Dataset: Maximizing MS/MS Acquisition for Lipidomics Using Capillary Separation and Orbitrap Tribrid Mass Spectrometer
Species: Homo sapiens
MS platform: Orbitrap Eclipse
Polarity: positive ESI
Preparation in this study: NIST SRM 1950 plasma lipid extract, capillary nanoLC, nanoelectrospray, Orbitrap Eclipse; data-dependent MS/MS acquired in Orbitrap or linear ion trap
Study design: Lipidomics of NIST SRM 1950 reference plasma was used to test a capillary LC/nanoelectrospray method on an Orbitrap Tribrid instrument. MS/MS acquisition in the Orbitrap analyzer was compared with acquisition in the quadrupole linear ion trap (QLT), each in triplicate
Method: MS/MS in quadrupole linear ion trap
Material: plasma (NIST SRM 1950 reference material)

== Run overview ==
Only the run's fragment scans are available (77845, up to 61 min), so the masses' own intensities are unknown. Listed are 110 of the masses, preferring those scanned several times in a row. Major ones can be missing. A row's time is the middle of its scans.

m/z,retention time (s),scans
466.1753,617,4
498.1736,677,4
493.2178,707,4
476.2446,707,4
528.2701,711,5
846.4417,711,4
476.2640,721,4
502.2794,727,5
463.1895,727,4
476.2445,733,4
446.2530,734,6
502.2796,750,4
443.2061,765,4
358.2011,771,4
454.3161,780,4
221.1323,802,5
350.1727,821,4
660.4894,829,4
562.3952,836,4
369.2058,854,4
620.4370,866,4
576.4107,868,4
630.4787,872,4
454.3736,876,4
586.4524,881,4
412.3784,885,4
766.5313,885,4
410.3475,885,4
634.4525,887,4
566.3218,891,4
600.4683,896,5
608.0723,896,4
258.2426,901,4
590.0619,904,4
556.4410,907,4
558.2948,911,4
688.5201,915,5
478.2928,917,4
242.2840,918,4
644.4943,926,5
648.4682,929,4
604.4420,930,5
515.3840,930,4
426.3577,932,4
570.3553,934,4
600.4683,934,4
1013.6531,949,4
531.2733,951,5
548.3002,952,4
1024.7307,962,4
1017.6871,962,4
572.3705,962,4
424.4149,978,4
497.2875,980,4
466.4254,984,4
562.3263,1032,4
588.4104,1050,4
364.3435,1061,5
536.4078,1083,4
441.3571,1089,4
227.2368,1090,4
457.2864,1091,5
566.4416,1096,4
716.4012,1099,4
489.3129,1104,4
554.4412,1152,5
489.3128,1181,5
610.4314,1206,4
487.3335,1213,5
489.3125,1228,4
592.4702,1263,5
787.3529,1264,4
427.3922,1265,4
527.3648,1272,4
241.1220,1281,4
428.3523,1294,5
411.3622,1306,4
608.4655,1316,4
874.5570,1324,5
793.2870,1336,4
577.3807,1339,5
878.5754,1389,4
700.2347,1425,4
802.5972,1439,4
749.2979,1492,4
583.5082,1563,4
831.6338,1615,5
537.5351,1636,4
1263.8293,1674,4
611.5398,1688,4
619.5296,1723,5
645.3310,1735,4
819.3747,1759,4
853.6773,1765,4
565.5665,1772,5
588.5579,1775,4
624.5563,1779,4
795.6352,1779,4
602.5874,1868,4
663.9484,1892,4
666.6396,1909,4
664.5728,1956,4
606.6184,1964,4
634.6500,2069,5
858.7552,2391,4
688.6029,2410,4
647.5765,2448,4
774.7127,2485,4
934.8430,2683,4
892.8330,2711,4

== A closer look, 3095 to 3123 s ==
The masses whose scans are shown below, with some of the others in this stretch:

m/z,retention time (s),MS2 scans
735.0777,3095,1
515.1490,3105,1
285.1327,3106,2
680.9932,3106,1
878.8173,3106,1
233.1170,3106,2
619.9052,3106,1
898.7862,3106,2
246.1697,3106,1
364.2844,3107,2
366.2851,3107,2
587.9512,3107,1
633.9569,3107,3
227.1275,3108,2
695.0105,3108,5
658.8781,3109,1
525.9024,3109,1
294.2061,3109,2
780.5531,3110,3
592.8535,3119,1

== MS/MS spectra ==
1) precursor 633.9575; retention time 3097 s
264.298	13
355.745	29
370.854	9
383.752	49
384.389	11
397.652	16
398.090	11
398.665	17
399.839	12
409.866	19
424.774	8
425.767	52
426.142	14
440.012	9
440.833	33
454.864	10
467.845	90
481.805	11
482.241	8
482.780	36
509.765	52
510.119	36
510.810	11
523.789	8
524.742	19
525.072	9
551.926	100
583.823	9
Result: Reads as inorganic or metal-containing ion.

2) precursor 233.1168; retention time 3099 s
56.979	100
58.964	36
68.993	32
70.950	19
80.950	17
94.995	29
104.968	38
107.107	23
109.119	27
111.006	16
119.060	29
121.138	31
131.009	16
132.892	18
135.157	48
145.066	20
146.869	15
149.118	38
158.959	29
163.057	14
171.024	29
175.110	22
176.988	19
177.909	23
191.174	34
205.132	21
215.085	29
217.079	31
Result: Ion formula probably C14H17O3+. A better scan would help confirm this. Much of the strong signal is not assigned to this ion.

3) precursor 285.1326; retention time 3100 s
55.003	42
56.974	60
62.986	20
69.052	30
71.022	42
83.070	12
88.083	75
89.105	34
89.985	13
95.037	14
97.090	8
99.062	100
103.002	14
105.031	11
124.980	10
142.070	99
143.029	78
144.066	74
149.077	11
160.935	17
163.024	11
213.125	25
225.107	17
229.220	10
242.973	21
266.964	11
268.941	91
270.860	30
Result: No confident formula. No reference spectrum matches.

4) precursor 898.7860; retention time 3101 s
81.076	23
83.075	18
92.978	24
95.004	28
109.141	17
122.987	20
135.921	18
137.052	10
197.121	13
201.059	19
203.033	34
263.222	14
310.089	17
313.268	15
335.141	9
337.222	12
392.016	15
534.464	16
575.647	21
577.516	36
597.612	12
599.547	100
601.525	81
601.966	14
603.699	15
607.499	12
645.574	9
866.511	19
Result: The ion is C57H104NO6+.

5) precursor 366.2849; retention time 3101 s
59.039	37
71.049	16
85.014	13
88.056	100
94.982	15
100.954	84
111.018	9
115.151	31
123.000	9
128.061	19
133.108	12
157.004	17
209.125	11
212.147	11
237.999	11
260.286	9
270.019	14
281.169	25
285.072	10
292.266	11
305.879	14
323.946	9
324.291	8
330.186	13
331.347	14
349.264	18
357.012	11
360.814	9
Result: No confident formula. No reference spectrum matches.

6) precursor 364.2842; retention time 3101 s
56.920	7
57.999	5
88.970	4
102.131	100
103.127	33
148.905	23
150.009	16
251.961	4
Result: Ion formula probably C22H38NO3+. A better scan would help confirm this. Much of the strong signal is not assigned to this ion.

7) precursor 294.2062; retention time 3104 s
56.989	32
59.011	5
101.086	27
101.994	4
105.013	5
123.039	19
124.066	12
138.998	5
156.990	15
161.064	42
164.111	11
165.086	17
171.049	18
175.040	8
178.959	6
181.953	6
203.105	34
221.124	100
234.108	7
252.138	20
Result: Ion formula probably C17H28NO3+. Much of the strong signal is not assigned to this ion.

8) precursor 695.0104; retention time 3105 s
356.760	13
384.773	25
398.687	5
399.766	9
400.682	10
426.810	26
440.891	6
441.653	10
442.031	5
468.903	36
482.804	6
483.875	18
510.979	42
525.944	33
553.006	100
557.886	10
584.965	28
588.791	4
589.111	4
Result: Reads as inorganic or metal-containing ion.

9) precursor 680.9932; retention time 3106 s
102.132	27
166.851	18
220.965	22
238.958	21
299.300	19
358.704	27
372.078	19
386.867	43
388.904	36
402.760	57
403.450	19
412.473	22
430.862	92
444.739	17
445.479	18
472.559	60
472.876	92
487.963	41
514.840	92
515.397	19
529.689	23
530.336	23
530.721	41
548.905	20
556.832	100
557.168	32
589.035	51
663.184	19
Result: Reads as inorganic or metal-containing ion.

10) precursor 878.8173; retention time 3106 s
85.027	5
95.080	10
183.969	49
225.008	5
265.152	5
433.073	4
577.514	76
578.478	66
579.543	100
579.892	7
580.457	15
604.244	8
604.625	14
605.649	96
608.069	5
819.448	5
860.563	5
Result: The ion is C55H108NO6+.

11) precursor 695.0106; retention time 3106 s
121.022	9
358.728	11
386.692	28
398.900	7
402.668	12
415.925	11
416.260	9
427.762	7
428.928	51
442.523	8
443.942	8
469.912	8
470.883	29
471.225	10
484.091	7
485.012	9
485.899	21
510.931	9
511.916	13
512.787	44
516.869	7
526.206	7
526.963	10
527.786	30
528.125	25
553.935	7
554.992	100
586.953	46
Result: Reads as inorganic or metal-containing ion.

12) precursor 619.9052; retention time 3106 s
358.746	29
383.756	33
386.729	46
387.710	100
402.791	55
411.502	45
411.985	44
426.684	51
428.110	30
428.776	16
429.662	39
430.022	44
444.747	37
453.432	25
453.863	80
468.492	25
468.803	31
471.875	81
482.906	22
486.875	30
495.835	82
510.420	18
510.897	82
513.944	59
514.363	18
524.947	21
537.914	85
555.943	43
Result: Reads as inorganic or metal-containing ion.

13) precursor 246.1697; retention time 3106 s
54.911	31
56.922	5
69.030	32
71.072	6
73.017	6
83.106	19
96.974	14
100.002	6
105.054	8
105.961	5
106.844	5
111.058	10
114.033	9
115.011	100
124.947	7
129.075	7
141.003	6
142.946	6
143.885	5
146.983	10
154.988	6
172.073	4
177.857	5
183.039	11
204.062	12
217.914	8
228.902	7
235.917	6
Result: Ion formula probably C12H24NO4+. Much of the strong signal is not assigned to this ion.

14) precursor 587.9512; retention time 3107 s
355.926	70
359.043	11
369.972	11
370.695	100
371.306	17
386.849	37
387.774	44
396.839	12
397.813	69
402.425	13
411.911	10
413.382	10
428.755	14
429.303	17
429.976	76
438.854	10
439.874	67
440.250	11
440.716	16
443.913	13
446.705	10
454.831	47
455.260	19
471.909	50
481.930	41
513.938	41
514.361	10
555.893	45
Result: Reads as inorganic or metal-containing ion.

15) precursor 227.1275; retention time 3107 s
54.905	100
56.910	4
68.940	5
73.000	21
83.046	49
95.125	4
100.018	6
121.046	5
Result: The ion is C12H19O4+. A better scan would help confirm this. Much of the strong signal is not assigned to this ion.

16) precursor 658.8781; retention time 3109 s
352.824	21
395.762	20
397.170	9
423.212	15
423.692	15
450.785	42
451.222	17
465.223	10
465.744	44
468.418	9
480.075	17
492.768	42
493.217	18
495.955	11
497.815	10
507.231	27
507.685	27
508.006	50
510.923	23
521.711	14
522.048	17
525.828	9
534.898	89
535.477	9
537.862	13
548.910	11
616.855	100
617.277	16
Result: Reads as inorganic or metal-containing ion.

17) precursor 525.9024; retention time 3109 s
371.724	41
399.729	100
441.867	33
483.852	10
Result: Reads as inorganic or metal-containing ion.

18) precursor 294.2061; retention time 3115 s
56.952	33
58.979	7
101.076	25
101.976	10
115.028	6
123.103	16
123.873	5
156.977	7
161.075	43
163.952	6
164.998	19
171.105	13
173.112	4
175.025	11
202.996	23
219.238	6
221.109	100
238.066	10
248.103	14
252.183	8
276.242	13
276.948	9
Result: Ion formula probably C17H28NO3+. A better scan would help confirm this. Much of the strong signal is not assigned to this ion.

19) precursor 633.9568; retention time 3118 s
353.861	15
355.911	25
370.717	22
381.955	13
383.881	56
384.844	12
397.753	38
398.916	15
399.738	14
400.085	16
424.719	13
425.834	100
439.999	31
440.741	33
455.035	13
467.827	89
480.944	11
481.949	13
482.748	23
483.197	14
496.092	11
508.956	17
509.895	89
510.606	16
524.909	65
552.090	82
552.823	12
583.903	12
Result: Reads as inorganic or metal-containing ion.

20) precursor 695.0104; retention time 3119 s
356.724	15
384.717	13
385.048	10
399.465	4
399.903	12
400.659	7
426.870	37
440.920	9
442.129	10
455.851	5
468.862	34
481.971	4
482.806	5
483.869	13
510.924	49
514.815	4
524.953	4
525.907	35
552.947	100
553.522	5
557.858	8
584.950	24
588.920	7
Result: Reads as inorganic or metal-containing ion.

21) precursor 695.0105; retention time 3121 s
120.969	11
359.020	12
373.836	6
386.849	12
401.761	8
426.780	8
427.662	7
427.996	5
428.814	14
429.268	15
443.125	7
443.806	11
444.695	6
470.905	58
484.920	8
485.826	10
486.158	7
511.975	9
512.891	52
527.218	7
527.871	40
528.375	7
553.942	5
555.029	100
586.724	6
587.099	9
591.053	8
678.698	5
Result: Reads as inorganic or metal-containing ion.

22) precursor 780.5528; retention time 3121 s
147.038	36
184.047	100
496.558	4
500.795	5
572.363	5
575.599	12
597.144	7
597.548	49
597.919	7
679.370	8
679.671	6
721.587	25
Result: Ion formula probably C44H79NO8P+.

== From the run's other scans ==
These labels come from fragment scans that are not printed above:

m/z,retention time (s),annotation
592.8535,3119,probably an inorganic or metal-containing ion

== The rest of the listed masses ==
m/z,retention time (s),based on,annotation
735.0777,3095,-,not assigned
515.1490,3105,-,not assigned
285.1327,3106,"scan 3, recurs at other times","not assigned (perhaps background, or a peak's tail)"
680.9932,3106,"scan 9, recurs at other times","probably an inorganic or metal-containing ion (perhaps background, or a peak's tail)"
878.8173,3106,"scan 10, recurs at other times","probably C55H108NO6+ (perhaps background, or a peak's tail)"
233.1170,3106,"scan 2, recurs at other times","tentatively C14H17O3+ (the spectrum may be mixed) (perhaps background, or a peak's tail)"
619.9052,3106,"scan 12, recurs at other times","probably an inorganic or metal-containing ion (perhaps background, or a peak's tail)"
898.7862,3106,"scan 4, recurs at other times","probably C57H104NO6+ (perhaps background, or a peak's tail)"
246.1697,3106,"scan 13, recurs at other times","tentatively C12H24NO4+ (the spectrum may be mixed) (perhaps background, or a peak's tail)"
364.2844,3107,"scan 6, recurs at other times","tentatively C22H38NO3+ (the spectrum may be mixed) (perhaps background, or a peak's tail)"
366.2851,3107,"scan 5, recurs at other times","not assigned (perhaps background, or a peak's tail)"
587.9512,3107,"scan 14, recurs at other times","probably an inorganic or metal-containing ion (perhaps background, or a peak's tail)"
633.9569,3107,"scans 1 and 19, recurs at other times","probably an inorganic or metal-containing ion (perhaps background, or a peak's tail)"
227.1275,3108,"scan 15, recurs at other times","probably C12H19O4+ (the spectrum may be mixed) (perhaps background, or a peak's tail)"
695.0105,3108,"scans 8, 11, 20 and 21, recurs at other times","probably an inorganic or metal-containing ion (perhaps background, or a peak's tail)"
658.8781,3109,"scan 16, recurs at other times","probably an inorganic or metal-containing ion (perhaps background, or a peak's tail)"
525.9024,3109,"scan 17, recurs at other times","probably an inorganic or metal-containing ion (perhaps background, or a peak's tail)"
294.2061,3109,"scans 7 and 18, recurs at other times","tentatively C17H28NO3+ (the spectrum may be mixed) (perhaps background, or a peak's tail)"
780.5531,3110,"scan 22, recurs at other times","tentatively C44H79NO8P+ (perhaps background, or a peak's tail)"